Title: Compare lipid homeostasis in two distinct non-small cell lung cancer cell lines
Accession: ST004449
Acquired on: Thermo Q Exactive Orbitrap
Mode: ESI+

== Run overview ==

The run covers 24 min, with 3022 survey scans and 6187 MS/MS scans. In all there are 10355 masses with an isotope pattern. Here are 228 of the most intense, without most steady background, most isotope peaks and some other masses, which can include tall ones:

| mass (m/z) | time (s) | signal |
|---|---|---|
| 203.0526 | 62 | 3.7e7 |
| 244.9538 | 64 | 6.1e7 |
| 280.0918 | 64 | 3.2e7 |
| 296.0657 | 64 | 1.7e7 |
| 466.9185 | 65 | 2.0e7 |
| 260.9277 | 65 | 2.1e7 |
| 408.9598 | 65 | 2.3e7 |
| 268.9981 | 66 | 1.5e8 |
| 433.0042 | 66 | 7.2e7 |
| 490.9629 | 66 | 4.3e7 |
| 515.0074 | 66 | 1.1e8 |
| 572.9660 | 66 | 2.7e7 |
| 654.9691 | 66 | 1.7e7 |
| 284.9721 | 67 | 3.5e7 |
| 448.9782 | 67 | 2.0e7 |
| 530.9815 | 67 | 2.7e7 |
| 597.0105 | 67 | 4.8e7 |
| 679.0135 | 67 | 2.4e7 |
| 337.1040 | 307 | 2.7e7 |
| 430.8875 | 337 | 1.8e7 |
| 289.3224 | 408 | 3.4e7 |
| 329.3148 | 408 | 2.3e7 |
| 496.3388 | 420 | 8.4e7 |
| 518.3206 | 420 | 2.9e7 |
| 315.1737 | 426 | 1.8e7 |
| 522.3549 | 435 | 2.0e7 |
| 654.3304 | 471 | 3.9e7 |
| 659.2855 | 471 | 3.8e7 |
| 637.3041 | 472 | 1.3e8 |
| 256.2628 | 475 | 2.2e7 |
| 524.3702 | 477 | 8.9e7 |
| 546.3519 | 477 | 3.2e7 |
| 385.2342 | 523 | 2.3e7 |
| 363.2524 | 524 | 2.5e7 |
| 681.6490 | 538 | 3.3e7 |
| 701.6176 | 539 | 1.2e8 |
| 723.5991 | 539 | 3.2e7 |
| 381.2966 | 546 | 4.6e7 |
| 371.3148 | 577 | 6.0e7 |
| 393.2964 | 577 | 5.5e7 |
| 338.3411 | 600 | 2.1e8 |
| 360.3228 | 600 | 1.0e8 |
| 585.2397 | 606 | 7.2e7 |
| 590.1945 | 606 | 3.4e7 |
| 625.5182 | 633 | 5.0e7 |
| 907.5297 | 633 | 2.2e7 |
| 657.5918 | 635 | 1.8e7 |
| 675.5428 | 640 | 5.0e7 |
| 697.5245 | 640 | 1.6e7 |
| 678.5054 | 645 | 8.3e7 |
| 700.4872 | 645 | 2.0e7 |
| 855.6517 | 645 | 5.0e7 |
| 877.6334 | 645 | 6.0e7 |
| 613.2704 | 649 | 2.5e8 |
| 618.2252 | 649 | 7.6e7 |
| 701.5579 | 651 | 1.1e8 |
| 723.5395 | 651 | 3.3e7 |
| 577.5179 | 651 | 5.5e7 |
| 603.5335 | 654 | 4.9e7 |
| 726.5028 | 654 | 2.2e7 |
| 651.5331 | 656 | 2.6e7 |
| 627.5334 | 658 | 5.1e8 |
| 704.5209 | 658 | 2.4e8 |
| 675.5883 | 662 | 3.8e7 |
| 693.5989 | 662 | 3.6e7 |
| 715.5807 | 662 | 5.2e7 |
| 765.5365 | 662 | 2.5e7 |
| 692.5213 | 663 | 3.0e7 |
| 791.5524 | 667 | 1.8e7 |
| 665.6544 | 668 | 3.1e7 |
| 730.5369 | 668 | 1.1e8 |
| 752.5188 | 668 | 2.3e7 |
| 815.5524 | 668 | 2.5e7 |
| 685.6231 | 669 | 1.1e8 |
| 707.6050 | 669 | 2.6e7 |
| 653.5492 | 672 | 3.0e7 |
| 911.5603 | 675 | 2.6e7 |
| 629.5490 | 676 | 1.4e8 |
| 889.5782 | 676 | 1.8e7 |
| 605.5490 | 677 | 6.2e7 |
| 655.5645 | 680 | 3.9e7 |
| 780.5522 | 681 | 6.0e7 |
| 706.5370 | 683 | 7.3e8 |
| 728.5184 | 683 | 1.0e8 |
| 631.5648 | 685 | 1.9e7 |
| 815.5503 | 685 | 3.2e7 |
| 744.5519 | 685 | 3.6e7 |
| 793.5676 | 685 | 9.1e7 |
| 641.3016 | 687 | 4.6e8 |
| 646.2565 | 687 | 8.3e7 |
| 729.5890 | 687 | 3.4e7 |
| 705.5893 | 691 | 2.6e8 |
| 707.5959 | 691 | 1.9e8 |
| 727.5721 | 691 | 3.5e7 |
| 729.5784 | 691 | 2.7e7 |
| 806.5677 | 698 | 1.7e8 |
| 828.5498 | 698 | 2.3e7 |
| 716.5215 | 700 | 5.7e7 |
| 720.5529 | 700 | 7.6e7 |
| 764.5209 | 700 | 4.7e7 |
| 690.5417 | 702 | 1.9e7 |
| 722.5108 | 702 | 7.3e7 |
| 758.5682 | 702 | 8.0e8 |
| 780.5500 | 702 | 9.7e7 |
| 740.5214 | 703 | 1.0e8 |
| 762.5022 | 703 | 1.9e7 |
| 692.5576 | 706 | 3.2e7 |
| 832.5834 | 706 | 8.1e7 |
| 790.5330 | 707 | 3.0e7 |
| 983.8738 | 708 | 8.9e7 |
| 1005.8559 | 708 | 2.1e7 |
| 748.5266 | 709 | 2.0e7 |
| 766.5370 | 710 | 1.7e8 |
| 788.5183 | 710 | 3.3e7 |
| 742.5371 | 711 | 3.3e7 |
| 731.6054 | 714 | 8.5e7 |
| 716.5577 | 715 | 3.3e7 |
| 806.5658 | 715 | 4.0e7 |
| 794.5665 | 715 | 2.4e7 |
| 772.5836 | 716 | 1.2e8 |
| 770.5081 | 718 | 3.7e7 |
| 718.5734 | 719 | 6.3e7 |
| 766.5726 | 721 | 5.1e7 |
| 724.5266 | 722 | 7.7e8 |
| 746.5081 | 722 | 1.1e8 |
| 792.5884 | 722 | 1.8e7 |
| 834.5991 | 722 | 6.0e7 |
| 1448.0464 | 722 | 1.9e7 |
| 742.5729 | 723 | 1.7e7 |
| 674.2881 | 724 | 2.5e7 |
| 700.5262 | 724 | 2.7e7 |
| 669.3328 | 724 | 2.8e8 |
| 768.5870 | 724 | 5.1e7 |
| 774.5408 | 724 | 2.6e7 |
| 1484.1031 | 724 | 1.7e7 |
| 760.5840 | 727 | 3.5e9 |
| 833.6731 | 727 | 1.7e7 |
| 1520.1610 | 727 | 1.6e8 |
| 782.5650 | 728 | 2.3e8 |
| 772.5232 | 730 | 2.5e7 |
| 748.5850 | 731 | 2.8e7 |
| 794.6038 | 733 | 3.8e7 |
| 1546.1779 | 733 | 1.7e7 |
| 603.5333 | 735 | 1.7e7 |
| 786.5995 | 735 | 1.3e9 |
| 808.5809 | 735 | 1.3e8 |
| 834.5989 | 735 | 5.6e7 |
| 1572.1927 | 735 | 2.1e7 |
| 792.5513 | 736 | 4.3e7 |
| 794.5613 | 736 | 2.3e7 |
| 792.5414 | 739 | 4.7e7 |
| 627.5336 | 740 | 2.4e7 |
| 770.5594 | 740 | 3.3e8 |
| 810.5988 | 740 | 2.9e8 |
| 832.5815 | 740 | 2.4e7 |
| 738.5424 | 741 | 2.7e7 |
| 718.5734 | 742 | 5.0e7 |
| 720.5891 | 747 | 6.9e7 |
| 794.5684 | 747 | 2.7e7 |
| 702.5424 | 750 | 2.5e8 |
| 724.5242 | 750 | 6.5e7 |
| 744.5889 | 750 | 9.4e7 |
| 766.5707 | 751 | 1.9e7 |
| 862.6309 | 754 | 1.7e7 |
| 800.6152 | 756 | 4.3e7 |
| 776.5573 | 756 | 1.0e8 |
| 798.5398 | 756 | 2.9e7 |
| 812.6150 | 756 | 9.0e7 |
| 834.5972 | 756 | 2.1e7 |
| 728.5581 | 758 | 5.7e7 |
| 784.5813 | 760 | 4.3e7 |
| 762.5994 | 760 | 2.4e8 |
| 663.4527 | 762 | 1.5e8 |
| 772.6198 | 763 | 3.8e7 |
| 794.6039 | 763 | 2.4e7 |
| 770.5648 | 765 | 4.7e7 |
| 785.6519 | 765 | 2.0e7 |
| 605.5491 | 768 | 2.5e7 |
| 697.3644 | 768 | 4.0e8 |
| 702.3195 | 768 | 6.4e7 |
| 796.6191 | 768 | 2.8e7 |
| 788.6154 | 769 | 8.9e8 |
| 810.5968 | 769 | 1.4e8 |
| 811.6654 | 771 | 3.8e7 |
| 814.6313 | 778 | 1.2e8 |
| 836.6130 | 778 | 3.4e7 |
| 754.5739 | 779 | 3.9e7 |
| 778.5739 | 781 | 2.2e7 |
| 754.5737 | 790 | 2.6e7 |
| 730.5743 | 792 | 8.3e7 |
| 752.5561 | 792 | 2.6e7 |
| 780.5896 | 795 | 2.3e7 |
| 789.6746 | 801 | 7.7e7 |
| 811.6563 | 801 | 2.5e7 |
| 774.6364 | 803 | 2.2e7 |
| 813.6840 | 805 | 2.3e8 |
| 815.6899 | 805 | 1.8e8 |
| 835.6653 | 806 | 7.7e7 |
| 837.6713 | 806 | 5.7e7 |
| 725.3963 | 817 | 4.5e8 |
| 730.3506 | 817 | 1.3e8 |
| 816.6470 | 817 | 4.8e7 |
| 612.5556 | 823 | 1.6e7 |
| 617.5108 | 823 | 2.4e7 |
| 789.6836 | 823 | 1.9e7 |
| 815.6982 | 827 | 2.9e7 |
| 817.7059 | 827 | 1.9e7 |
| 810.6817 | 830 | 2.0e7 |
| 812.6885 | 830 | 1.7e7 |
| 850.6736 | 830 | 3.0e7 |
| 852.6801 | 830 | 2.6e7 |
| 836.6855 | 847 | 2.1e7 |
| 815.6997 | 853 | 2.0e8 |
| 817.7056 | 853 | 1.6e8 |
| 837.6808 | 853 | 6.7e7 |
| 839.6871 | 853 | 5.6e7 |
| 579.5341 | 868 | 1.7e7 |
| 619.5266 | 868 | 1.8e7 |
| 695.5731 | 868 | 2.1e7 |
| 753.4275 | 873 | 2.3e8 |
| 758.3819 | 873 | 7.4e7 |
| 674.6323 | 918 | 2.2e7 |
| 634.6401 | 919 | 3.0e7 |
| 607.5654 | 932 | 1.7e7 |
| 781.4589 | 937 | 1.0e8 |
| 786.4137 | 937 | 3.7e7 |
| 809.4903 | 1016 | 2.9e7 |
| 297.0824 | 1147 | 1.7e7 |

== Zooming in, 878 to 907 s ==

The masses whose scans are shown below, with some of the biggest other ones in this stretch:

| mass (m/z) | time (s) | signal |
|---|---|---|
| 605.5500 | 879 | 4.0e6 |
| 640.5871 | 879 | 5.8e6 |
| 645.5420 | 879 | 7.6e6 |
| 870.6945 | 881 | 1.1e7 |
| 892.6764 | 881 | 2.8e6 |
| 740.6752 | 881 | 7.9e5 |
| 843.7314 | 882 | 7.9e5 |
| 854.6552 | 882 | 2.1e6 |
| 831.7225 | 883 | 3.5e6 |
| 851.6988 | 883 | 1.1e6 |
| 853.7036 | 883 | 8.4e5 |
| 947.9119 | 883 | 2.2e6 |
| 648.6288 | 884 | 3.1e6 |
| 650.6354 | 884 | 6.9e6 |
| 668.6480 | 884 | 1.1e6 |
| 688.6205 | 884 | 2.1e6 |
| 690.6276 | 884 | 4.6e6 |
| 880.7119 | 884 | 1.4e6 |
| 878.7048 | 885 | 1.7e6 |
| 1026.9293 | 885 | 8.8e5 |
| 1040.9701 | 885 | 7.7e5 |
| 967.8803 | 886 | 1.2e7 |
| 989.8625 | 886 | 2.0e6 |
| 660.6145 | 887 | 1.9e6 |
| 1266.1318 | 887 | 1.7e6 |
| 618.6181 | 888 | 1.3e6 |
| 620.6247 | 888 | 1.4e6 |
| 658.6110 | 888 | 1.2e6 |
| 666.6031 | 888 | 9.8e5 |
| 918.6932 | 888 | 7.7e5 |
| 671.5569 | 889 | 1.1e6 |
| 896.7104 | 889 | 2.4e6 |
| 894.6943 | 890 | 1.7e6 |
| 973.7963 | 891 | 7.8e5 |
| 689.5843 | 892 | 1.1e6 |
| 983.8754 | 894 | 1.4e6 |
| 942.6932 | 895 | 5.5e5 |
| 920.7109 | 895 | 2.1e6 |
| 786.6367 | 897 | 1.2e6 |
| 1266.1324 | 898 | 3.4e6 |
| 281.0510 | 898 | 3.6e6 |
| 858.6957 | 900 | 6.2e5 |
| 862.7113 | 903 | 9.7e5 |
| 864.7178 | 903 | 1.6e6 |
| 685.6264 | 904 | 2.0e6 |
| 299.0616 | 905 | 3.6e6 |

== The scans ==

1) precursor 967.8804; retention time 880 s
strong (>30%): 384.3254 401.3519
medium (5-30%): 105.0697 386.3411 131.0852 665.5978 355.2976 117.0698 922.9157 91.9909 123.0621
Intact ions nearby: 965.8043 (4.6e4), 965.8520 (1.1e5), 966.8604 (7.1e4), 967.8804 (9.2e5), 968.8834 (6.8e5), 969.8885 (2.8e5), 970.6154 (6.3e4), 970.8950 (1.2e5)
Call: Small ions: 131.0852 C10H11+, 117.0698 C9H9+, 105.0697 C8H9+.

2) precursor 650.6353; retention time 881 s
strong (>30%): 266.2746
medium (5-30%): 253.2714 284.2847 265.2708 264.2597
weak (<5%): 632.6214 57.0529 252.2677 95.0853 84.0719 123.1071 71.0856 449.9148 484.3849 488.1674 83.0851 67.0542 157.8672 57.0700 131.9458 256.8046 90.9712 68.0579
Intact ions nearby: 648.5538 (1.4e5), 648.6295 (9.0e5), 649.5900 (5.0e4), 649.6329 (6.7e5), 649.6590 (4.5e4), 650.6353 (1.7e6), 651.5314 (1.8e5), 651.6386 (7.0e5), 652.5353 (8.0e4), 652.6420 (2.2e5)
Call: Ion formula probably C42H82NO3+. What was isolated is the M+2 isotope of that ion.

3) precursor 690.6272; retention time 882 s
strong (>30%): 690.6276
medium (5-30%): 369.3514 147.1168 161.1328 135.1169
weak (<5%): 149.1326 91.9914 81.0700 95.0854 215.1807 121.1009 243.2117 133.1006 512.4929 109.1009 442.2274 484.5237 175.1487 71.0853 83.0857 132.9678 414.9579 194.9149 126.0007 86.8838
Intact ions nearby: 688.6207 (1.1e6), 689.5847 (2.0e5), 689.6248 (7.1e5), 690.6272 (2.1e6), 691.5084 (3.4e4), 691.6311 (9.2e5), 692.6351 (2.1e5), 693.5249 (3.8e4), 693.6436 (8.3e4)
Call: Small ions: 149.1326 C11H17+, 147.1168 C11H15+, 135.1169 C10H15+, 133.1006 C10H13+, 121.1009 C9H13+, 109.1009 C8H13+, 95.0854 C7H11+, 83.0857 C6H11+, 81.0700 C6H9+, 71.0853 C5H11+.

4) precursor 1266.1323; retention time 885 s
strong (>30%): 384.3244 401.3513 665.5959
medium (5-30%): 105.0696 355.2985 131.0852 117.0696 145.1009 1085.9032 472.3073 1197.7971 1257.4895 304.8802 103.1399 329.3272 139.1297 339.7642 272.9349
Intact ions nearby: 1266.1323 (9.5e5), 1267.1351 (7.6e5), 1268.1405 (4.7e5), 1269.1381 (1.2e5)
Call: Small ions: 145.1009 C11H13+, 131.0852 C10H11+, 117.0696 C9H9+, 105.0696 C8H9+.

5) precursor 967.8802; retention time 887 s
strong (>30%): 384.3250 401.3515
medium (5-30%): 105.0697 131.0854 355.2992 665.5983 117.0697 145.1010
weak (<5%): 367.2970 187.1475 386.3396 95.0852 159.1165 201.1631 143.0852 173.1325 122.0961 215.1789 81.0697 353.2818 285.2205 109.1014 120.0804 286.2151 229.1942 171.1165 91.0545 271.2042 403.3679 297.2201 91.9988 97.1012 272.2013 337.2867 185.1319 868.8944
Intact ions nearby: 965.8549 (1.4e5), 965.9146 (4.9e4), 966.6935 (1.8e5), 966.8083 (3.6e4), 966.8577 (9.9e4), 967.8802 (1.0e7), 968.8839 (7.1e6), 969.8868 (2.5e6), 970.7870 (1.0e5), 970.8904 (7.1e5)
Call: Small ions: 145.1010 C11H13+, 131.0854 C10H11+, 117.0697 C9H9+, 105.0697 C8H9+.

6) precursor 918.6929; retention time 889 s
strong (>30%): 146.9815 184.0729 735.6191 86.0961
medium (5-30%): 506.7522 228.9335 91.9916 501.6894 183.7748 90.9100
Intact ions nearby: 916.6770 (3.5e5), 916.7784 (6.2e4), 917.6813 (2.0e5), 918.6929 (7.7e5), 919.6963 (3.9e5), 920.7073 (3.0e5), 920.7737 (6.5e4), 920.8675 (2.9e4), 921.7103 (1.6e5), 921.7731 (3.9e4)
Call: Likely the lipid PC 44:3 (C52H98NO8P, [M+Na]+). Another ion of the same compound would help confirm this.
Assigned peaks:
86.0961 C5H12N+
146.9815 C2H5NaO4P+

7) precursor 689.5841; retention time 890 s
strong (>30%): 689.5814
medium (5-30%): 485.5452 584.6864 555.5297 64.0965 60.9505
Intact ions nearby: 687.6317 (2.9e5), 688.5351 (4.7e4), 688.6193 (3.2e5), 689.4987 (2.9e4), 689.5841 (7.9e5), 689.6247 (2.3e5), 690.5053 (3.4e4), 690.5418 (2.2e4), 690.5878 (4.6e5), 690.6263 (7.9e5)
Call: Reads as inorganic or metal-containing ion.

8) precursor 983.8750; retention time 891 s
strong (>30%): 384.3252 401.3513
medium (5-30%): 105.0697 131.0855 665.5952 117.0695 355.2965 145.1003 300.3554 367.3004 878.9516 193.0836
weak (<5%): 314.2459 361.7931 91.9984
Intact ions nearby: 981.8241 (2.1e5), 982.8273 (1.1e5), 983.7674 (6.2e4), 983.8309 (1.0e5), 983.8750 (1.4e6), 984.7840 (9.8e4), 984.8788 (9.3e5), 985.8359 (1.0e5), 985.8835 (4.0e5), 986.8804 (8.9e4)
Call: Small ions: 145.1003 C11H13+, 131.0855 C10H11+, 117.0695 C9H9+, 105.0697 C8H9+.

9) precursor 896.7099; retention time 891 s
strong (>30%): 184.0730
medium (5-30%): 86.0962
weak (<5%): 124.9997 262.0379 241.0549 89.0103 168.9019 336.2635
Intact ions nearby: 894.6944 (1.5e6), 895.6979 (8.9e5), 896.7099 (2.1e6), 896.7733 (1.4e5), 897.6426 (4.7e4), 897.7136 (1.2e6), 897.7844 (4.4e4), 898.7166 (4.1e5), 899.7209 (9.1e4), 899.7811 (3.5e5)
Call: Comes out with scan 6, and together they fit one molecule, C52H98NO8P, as [M+Na]+ there and [M+H]+ here. Lipid: PC 44:3 (C52H98NO8P, [M+H]+). Sum composition; the individual chains are not resolved.
Assigned peaks:
86.0962 C5H12N+
184.0730 C5H15NO4P+

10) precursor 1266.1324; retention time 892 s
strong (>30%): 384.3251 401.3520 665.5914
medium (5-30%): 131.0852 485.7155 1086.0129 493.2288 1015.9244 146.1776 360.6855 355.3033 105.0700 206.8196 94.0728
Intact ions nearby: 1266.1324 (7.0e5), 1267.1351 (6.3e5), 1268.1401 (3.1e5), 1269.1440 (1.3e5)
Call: Small ions: 131.0852 C10H11+, 105.0700 C8H9+.

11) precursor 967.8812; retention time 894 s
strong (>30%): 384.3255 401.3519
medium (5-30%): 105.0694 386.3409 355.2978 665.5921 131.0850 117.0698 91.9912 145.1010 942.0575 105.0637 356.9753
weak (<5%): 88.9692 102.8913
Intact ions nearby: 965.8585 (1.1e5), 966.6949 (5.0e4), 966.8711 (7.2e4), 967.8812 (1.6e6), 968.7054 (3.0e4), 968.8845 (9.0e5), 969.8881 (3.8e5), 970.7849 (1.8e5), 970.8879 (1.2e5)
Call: Small ions: 145.1010 C11H13+, 131.0850 C10H11+, 117.0698 C9H9+, 105.0694 C8H9+.

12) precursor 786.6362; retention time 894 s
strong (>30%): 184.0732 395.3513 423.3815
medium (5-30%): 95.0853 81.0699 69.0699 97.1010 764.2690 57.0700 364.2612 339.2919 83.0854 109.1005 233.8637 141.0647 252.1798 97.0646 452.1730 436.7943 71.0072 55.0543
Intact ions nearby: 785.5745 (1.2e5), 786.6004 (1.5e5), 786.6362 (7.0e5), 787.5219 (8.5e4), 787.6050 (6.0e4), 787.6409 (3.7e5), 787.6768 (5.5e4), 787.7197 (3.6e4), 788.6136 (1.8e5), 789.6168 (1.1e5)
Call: The ion is C45H89NO7P+. Likely class: Glycerophospholipids.
Assigned peaks:
55.0543 C4H7+
57.0700 C4H9+
69.0699 C5H9+
81.0699 C6H9+
83.0854 C6H11+
95.0853 C7H11+
97.0646 C6H9O+
97.1010 C7H13+
109.1005 C8H13+
184.0732 C5H15NO4P+
339.2919 C24H37N+•
364.2612 C18H39NO4P+
395.3513 C25H47O3+
423.3815 C27H51O3+

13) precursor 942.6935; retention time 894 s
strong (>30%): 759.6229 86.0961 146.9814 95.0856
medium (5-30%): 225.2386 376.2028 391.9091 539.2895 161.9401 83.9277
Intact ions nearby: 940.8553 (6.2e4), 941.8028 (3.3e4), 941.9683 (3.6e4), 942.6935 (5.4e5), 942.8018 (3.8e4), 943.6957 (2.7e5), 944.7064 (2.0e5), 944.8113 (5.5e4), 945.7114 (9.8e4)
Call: [M+Na]+ of PC 46:5, C54H98NO8P. Another ion of the same compound would help confirm this.
Assigned peaks:
86.0961 C5H12N+
95.0856 C7H11+
146.9814 C2H5NaO4P+

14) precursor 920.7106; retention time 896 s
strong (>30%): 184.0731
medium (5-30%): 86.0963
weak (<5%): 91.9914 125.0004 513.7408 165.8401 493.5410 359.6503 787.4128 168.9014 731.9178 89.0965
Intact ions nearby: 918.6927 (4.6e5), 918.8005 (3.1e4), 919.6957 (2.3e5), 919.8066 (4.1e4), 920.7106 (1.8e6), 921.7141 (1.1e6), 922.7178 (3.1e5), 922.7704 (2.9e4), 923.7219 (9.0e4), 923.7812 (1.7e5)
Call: Elutes with scan 13, and the two masses fit one molecule, C54H98NO8P, as [M+Na]+ there and [M+H]+ here. PC 46:5, C54H98NO8P, [M+H]+; phosphatidylcholine by its class-specific fragments.
Assigned peaks:
86.0963 C5H12N+
184.0731 C5H15NO4P+

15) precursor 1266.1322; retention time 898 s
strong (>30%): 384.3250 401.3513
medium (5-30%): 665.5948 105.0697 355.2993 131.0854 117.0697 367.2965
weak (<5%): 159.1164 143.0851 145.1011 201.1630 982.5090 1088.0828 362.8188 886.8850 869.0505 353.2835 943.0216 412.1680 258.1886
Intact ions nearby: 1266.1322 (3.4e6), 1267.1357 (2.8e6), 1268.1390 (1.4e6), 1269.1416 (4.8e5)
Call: Small ions: 131.0854 C10H11+, 117.0697 C9H9+, 105.0697 C8H9+.

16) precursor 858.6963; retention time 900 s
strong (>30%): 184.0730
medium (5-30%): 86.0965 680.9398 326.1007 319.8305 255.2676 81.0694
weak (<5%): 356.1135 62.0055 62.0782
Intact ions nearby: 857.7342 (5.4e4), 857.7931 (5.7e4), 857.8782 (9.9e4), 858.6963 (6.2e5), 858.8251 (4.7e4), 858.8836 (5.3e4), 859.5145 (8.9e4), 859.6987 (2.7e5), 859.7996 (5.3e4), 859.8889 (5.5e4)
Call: [M+H]+ of PC 41:1, C49H96NO8P (rule-based lipid annotation).
Assigned peaks:
81.0694 C6H9+
86.0965 C5H12N+
184.0730 C5H15NO4P+
255.2676 C17H35O+

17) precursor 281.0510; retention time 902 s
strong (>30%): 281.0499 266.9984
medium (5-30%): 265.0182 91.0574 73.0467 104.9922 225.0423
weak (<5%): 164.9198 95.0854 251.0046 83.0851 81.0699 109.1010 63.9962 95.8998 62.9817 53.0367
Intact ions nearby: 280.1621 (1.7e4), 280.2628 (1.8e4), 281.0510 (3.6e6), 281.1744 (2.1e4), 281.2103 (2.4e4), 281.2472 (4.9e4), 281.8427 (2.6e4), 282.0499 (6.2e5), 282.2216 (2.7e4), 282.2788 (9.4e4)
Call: Reads as siloxane background ion.

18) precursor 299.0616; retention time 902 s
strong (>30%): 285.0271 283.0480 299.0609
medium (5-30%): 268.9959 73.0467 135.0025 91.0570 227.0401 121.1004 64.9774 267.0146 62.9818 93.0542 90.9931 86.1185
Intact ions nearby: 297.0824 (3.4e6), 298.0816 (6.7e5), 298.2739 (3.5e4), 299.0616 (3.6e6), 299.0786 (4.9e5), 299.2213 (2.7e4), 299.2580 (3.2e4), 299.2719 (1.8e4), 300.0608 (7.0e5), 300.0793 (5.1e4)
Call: Small ions: 93.0542 C3H9O3+.

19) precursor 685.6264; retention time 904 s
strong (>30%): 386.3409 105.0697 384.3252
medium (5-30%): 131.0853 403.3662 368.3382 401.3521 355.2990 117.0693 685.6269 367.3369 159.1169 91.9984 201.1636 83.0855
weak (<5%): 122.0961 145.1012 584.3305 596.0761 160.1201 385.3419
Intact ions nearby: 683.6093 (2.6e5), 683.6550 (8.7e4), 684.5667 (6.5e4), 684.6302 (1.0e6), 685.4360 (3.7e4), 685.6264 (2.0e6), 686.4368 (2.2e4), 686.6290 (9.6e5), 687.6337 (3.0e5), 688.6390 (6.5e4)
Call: Ion formula probably C44H81N2O3+.
Assigned peaks:
83.0855 C6H11+
105.0697 C8H9+
117.0693 C9H9+
122.0961 C8H12N+
131.0853 C10H11+
145.1012 C11H13+
159.1169 C12H15+
201.1636 C15H21+
355.2990 C25H39O+
384.3252 C26H42NO+
386.3409 C26H44NO+
401.3521 C26H45N2O+
403.3662 C26H47N2O+
685.6269 C44H81N2O3+ precursor
Possible structures for C44H80N2O3 [M+H]+ (probability):
CCCCCCCCCCCCCCCCCC(=O)NCc1cccc(CNC(=O)CCCCCCCCCCC(O)CCCCCC)c1: 0.15
CCCCCCCCCCCCCCCCCC(=O)NCc1ccc(CNC(=O)CCCCCCCCCCC(O)CCCCCC)cc1 (in silico): 0.04
none of these: 0.81

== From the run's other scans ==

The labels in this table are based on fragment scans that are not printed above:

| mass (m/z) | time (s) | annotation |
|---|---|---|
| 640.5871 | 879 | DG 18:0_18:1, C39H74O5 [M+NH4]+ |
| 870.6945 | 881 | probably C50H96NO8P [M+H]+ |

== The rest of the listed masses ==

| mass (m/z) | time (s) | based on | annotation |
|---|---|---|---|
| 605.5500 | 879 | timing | probably [M+H-H2O]+ of the molecule that gives 640.5871 (DG 18:0_18:1) |
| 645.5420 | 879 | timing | probably [M+Na]+ of the molecule that gives 640.5871 (DG 18:0_18:1) |
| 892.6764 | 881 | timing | probably [M+Na]+ of the molecule that gives 870.6945 (C50H96NO8P) |
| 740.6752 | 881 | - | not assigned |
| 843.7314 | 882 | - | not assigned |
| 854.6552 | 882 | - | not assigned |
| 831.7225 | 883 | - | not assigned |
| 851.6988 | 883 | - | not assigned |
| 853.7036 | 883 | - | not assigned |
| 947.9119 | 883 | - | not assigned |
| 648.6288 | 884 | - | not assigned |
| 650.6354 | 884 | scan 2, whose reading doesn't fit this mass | not assigned |
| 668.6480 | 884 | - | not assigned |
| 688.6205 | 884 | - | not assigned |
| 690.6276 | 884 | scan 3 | not assigned |
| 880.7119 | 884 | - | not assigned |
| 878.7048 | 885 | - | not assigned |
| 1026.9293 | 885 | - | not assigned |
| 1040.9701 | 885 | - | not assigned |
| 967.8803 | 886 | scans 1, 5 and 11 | not assigned |
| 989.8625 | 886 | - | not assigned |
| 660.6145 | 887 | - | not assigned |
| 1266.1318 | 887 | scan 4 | not assigned |
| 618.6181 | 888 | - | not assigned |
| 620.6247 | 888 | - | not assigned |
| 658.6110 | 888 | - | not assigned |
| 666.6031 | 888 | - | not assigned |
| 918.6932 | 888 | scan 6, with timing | probably [M+Na]+ of the molecule that gives 896.7104 (PC 44:3) |
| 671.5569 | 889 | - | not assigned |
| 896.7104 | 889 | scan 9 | PC 44:3, C52H98NO8P [M+H]+ |
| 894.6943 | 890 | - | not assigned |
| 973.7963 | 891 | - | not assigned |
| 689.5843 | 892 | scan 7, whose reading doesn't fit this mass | not assigned |
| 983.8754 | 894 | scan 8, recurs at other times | not assigned (perhaps background, or a peak's tail) |
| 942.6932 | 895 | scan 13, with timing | probably [M+Na]+ of the molecule that gives 920.7109 (PC 46:5) |
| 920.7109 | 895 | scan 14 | PC 46:5, C54H98NO8P [M+H]+ |
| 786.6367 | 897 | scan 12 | C45H89NO7P+ |
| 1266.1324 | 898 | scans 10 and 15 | not assigned |
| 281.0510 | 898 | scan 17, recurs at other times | probably a siloxane background ion (perhaps background, or a peak's tail) |
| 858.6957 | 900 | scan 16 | PC 41:1, C49H96NO8P [M+H]+ |
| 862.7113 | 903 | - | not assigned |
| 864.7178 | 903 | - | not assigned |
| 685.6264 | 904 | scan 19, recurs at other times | tentatively C44H81N2O3+ (perhaps background, or a peak's tail) |
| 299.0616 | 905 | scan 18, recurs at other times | not assigned (perhaps background, or a peak's tail) |

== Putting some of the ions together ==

- At 879 s, 3 masses probably come from one molecule, DG 18:0_18:1 (C39H74O5): 640.5871 [M+NH4]+, 645.5420 [M+Na]+ and 605.5500 [M+H-H2O]+.
- At 881 s, 2 masses probably come from one molecule, C50H96NO8P: 870.6945 [M+H]+ and 892.6764 [M+Na]+.
- At 889 s, 2 masses probably come from one molecule, PC 44:3 (C52H98NO8P): 896.7104 [M+H]+ and 918.6932 [M+Na]+.
- At 895 s, 2 masses probably come from one molecule, PC 46:5 (C54H98NO8P): 920.7109 [M+H]+ and 942.6932 [M+Na]+.